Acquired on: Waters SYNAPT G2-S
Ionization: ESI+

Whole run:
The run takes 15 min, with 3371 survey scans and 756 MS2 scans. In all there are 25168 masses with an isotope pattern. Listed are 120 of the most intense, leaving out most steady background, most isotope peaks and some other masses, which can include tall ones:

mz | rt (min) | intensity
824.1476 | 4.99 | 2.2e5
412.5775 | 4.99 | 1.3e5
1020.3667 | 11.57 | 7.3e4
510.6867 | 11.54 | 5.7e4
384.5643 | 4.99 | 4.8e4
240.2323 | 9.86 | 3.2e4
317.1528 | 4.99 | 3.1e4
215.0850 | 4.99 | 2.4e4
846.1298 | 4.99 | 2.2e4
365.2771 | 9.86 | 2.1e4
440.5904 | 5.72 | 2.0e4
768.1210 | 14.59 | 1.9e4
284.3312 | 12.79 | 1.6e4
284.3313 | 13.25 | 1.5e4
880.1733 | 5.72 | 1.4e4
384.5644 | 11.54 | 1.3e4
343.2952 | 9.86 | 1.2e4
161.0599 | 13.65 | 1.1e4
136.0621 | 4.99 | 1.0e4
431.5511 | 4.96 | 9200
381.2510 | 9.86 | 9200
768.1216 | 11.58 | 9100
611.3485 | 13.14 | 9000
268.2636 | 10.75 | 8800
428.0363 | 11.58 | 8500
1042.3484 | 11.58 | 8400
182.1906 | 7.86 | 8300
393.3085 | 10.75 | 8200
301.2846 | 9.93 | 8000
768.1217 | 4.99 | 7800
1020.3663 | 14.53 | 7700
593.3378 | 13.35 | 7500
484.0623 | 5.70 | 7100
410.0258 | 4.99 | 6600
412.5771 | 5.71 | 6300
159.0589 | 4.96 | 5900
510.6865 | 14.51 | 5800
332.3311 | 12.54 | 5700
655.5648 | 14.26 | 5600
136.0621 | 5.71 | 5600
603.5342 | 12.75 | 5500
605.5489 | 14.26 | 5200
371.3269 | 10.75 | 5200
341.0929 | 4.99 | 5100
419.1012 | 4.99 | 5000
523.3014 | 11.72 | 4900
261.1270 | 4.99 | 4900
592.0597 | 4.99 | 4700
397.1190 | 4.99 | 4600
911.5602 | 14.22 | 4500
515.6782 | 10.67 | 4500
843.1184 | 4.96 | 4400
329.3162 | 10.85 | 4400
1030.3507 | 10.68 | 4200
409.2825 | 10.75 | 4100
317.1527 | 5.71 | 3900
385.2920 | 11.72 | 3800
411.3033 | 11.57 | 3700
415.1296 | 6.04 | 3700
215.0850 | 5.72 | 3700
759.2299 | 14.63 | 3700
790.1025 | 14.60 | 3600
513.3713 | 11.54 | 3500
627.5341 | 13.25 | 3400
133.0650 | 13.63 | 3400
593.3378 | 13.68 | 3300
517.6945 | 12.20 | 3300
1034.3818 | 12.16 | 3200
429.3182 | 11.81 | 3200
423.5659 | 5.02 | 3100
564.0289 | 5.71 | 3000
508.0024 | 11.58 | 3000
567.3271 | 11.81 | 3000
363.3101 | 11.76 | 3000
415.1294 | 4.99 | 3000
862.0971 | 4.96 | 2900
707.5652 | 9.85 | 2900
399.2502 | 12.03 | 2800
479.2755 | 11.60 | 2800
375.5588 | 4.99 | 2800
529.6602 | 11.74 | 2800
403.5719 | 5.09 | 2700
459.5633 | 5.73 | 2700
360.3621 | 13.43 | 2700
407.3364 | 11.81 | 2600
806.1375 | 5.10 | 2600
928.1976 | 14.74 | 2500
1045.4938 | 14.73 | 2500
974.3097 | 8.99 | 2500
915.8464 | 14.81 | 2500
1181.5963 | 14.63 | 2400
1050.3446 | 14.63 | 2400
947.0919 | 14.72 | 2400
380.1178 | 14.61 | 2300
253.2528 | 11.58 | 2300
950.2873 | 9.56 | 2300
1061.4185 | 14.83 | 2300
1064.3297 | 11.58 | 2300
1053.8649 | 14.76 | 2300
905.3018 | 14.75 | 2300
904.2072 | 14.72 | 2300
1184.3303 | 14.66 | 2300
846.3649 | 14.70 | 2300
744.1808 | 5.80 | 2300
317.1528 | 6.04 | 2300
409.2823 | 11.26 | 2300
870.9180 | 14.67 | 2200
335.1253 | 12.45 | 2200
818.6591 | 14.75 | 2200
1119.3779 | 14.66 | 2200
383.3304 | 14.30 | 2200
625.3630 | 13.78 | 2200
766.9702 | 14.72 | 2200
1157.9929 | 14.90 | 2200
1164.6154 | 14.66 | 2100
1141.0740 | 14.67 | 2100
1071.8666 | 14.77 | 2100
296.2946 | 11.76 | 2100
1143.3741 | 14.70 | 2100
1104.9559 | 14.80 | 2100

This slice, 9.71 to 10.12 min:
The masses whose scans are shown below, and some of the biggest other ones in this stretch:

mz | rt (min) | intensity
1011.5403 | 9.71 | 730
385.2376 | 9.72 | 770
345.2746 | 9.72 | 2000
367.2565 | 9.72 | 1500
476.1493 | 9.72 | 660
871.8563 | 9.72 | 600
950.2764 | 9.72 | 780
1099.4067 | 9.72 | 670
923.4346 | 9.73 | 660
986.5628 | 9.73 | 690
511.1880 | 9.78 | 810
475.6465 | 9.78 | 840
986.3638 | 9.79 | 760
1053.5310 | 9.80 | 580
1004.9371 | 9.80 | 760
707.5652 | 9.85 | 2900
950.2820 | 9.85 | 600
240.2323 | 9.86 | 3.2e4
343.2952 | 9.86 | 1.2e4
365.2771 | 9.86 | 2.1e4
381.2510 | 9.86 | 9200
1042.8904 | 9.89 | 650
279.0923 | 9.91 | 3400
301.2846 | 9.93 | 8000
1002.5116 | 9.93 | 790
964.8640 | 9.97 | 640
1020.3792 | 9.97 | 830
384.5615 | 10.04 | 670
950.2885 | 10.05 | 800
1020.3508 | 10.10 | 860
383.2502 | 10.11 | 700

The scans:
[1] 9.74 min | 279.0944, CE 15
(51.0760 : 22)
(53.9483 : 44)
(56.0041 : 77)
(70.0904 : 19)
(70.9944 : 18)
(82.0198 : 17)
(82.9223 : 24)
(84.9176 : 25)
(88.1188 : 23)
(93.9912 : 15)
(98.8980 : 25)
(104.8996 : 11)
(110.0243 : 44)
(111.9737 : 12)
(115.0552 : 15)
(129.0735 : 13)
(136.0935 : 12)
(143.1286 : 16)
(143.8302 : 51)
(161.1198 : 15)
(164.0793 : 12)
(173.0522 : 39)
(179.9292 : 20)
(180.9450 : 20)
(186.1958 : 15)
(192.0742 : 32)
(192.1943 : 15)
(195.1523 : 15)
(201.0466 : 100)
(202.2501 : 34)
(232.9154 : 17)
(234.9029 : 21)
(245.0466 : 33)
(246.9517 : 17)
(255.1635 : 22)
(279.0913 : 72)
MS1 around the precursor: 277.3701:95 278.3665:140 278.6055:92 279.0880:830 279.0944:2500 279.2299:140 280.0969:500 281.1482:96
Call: [M+H]+ of C18H15OP; best candidate, uncertain: Triphenylphosphine oxide, O=P(c1ccccc1)(c1ccccc1)c1ccccc1. Much of the strong signal is not assigned to this ion.

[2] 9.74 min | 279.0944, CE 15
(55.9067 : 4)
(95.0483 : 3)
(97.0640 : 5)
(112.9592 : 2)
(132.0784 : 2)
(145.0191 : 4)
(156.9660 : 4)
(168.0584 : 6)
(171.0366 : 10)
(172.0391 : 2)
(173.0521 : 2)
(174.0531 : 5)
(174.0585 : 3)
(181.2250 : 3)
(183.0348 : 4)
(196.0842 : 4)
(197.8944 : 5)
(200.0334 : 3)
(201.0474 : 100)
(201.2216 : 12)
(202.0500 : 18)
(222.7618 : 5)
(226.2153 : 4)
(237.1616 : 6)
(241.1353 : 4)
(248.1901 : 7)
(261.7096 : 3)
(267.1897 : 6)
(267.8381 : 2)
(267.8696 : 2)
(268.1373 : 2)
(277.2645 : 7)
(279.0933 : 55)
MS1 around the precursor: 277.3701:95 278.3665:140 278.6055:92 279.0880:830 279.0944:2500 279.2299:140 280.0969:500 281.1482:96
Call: [M+H]+ of C18H15OP; best candidate, uncertain: Triphenylphosphine oxide, O=P(c1ccccc1)(c1ccccc1)c1ccccc1. Likely class: Benzene and substituted derivatives.
Peak formulas, by exact mass:
201.0474 C12H10OP+
279.0933 C18H16OP+ (precursor)
Candidates for C18H15OP [M+H]+, with the chance of each:
Triphenylphosphine oxide, O=P(c1ccccc1)(c1ccccc1)c1ccccc1, p=61%
something else, p=39%

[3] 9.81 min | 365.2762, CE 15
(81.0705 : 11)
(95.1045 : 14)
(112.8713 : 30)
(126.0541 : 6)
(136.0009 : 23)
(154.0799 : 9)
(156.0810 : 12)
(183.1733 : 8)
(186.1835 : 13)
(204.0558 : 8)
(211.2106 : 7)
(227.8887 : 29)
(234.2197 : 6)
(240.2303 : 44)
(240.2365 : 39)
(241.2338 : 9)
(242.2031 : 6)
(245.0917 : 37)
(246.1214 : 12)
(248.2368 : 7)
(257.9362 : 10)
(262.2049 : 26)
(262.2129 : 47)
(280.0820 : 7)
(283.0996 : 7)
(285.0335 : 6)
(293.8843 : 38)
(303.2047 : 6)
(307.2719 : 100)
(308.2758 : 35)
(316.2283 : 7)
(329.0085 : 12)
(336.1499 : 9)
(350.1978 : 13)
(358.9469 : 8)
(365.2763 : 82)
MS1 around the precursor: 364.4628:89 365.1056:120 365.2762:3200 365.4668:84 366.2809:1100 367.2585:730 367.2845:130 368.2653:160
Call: [M+Na]+ of C19H38N2O3; a weak lead is Lauramidopropyl betaine, CCCCCCCCCCCC(=O)NCCC[N+](C)(C)CC(=O)[O-] or something close to it.
Peak formulas, by exact mass:
81.0705 C6H9+
126.0541 C6H8NO2+
183.1733 C12H23O+
186.1835 C11H24NO+
240.2303 C15H30NO+
365.2763 C19H38N2NaO3+ (precursor)

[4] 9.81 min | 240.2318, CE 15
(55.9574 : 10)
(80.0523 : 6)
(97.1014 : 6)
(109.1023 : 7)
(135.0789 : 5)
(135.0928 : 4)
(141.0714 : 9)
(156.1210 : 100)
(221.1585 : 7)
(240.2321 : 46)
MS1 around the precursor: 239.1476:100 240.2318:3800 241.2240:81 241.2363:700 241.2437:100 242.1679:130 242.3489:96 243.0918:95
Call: Best ion formula, uncertain: C15H30NO+. May be an in-source fragment. Much of the strong signal is not assigned to this ion.

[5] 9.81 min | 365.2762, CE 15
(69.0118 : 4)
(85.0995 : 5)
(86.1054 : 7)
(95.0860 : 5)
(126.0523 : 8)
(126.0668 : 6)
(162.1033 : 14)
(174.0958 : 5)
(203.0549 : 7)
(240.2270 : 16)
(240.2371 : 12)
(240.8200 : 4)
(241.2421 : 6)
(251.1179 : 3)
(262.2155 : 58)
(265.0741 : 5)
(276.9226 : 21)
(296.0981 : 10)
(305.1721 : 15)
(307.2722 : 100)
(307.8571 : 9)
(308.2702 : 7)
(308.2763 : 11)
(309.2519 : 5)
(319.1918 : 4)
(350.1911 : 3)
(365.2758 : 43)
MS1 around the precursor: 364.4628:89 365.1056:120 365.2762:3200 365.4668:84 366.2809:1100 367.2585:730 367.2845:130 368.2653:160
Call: [M+Na]+ of C19H38N2O3; a weak lead is Lauramidopropyl betaine, CCCCCCCCCCCC(=O)NCCC[N+](C)(C)CC(=O)[O-] or something close to it.
Peak formulas, by exact mass:
85.0995 C6H13+
95.0860 C7H11+
126.0523 C4H9NNaO2+
365.2758 C19H38N2NaO3+ (precursor)

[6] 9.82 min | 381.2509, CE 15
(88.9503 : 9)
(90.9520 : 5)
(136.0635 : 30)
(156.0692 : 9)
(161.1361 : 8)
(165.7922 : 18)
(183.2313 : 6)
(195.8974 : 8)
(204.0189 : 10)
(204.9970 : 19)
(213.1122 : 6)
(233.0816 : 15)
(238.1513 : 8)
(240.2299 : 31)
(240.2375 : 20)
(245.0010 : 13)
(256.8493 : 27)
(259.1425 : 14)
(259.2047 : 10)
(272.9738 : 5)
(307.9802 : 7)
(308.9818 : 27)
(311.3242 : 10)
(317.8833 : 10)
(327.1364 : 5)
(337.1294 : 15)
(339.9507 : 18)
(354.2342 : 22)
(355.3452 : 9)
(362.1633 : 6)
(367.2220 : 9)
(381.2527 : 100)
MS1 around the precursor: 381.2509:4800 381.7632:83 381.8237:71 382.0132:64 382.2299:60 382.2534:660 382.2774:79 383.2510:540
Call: Elutes with scan 3, and the two masses fit one molecule, C19H38N2O3, as [M+Na]+ there and [M+K]+ here. That would make the ion C19H38KN2O3+.

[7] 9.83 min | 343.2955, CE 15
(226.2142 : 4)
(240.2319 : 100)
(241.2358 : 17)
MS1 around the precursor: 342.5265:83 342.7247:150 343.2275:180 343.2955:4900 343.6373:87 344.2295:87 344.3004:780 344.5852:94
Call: Comes out with scan 3, and the two masses fit one molecule, C19H38N2O3, as [M+Na]+ there and [M+H]+ here. So this ion is probably C19H39N2O3+.
Peak formulas, by exact mass:
240.2319 C15H30NO+

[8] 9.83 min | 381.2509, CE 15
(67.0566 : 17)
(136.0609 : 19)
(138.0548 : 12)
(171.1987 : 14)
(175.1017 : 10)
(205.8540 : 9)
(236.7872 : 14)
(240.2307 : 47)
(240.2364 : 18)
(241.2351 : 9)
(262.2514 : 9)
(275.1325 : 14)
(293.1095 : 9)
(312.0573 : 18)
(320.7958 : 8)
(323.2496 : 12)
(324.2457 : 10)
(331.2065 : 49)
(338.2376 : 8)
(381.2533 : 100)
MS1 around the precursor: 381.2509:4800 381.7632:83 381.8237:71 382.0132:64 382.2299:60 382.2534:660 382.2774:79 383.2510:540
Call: Elutes with scan 3, and the two masses fit one molecule, C19H38N2O3, as [M+Na]+ there and [M+K]+ here. The ion is then C19H38KN2O3+.

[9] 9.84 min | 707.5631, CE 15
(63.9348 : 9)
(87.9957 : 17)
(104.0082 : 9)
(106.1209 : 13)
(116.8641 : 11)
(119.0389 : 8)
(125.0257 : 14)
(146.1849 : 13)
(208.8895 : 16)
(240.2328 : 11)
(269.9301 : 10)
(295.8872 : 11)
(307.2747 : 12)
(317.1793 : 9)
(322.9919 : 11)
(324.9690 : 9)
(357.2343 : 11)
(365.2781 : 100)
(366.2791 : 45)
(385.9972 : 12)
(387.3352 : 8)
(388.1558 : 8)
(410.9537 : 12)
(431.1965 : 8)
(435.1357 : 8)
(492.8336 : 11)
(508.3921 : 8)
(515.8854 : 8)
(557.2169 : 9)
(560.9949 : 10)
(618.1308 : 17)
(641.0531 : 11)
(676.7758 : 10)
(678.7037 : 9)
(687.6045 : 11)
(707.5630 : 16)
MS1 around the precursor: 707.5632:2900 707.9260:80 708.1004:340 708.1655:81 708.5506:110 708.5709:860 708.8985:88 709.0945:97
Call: Comes out with scan 3, and together they fit one molecule, C19H38N2O3, as [M+Na]+ there and [2M+Na]+ here. [2M+Na]+ of C19H38N2O3; a weak lead is Lauramidopropyl betaine, CCCCCCCCCCCC(=O)NCCC[N+](C)(C)CC(=O)[O-] or something close to it. Another ion of the same compound would help confirm this.
Peak formulas, by exact mass:
240.2328 C15H30NO+
307.2747 C19H35N2O+
707.5630 C38H76N4NaO6+ (precursor)

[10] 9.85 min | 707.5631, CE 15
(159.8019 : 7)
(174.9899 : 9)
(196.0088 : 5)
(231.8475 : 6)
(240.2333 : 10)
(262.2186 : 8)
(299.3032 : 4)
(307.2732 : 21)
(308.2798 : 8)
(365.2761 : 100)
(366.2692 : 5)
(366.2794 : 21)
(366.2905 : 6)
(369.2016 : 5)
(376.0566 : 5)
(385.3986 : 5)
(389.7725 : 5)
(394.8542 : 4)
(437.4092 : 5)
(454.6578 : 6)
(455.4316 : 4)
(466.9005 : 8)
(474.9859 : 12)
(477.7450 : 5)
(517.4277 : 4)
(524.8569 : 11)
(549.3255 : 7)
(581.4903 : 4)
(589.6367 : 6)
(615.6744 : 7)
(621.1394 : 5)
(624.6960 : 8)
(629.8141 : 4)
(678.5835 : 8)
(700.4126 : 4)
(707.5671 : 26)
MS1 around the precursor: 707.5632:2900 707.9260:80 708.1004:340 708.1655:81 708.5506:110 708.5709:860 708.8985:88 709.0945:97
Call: Appears at about the same time as scan 3, and the two masses fit one molecule, C19H38N2O3, as [M+Na]+ there and [2M+Na]+ here. [2M+Na]+ of C19H38N2O3; a weak lead is Lauramidopropyl betaine, CCCCCCCCCCCC(=O)NCCC[N+](C)(C)CC(=O)[O-] or something close to it. Another ion of the same compound would help confirm this.
Peak formulas, by exact mass:
240.2333 C15H30NO+
262.2186 C17H28NO+
299.3032 C18H39N2O+
385.3986 C25H53O2+
707.5671 C38H76N4NaO6+ (precursor)

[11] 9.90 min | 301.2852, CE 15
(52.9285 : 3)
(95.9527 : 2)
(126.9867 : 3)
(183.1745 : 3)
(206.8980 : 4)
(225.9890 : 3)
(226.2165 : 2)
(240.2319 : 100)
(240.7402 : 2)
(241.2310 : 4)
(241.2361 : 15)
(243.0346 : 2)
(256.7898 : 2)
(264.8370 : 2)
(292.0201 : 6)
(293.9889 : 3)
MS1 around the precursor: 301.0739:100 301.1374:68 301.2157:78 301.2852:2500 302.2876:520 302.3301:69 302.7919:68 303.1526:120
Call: Likely lauramidopropyl dimethylamine oxide, CCCCCCCCCCCC(=O)NCCC[N+](C)(C)[O-] or a close isomer (C17H36N2O2, [M+H]+). Likely class: Fatty Acyls. This scan alone may not settle the call.
Peak formulas, by exact mass:
240.2319 C15H30NO+

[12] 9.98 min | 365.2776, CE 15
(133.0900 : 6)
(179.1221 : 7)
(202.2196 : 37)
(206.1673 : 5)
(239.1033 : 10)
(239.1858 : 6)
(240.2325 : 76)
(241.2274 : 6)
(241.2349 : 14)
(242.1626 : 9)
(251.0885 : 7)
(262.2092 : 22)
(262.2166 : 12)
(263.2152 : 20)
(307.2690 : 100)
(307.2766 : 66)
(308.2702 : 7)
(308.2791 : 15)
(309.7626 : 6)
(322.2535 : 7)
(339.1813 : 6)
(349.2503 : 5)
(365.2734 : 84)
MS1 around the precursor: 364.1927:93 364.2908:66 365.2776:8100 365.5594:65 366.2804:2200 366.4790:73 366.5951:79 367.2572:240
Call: Lauramidopropyl betaine, CCCCCCCCCCCC(=O)NCCC[N+](C)(C)CC(=O)[O-] or a close isomer (C19H38N2O3, [M+Na]+).
Peak formulas, by exact mass:
240.2325 C15H30NO+
241.2274 C14H29N2O+
262.2166 C17H28NO+
307.2690 C17H36N2NaO+
307.2766 C19H35N2O+
365.2734 C19H38N2NaO3+ (precursor)

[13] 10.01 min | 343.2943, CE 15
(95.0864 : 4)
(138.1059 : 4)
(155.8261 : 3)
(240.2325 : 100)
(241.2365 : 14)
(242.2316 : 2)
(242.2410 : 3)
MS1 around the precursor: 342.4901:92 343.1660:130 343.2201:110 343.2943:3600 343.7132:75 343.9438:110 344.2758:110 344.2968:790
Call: Appears at about the same time as scan 12, and together they fit one molecule, C19H38N2O3, as [M+Na]+ there and [M+H]+ here. So this ion is probably C19H39N2O3+.
Peak formulas, by exact mass:
240.2325 C15H30NO+

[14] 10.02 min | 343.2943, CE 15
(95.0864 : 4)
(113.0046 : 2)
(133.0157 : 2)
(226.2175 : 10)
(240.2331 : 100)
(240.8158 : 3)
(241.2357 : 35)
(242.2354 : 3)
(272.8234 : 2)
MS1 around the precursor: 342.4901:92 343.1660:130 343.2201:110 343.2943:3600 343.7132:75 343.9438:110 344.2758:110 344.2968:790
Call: Appears at about the same time as scan 12, and together they fit one molecule, C19H38N2O3, as [M+Na]+ there and [M+H]+ here. The ion is then C19H39N2O3+.
Peak formulas, by exact mass:
226.2175 C14H28NO+
240.2331 C15H30NO+

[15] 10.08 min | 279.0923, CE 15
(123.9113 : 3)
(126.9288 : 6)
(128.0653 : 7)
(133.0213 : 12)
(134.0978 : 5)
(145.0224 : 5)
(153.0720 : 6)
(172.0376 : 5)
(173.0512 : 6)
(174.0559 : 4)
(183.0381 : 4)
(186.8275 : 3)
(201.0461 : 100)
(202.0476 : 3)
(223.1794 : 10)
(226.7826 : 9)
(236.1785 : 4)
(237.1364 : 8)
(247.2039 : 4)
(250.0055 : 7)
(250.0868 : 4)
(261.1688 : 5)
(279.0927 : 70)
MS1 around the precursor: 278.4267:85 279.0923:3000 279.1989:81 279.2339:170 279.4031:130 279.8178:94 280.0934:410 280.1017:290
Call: [M+H]+ of C18H15OP: Triphenylphosphine oxide, O=P(c1ccccc1)(c1ccccc1)c1ccccc1. Likely class: Benzene and substituted derivatives.
Peak formulas, by exact mass:
201.0461 C12H10OP+
279.0927 C18H16OP+ (precursor)
Candidates for C18H15OP [M+H]+, with the chance of each:
Triphenylphosphine oxide, O=P(c1ccccc1)(c1ccccc1)c1ccccc1, p=95%
something else, p=5%

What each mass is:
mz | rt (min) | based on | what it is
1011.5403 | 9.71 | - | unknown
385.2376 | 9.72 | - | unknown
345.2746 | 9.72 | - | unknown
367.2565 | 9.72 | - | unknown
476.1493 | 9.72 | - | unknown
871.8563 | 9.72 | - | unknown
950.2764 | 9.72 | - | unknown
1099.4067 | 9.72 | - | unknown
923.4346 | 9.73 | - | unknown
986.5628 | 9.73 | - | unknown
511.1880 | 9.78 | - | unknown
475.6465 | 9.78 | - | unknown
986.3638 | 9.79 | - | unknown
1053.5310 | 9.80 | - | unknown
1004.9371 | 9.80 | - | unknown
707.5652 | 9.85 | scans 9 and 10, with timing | probably [2M+Na]+ of the molecule that gives 365.2771 (Lauramidopropyl betaine or an isomer), usually a lab contaminant
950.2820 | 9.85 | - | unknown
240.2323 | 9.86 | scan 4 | tentatively C15H30NO+ (the spectrum may be mixed)
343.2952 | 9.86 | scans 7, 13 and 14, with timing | probably [M+H]+ of the molecule that gives 365.2771 (Lauramidopropyl betaine or an isomer), usually a lab contaminant
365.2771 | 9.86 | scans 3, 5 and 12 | Lauramidopropyl betaine or an isomer, C19H38N2O3 [M+Na]+, usually a lab contaminant
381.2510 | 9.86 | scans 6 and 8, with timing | probably [M+K]+ of the molecule that gives 365.2771 (Lauramidopropyl betaine or an isomer), usually a lab contaminant
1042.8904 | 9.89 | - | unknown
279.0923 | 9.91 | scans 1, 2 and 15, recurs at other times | Triphenylphosphine oxide, C18H15OP [M+H]+, usually a lab contaminant (perhaps background, or a peak's tail)
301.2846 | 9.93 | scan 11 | likely lauramidopropyl dimethylamine oxide or an isomer, C17H36N2O2 [M+H]+, usually a lab contaminant
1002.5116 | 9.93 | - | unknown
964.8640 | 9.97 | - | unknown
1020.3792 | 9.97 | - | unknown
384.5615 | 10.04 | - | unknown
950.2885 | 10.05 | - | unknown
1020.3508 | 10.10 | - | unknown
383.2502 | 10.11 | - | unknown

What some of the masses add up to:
- At 9.86 min, 4 masses probably come from one molecule, Lauramidopropyl betaine or an isomer (C19H38N2O3), usually a lab contaminant: 365.2771 [M+Na]+, 343.2952 [M+H]+, 381.2510 [M+K]+ and 707.5652 [2M+Na]+.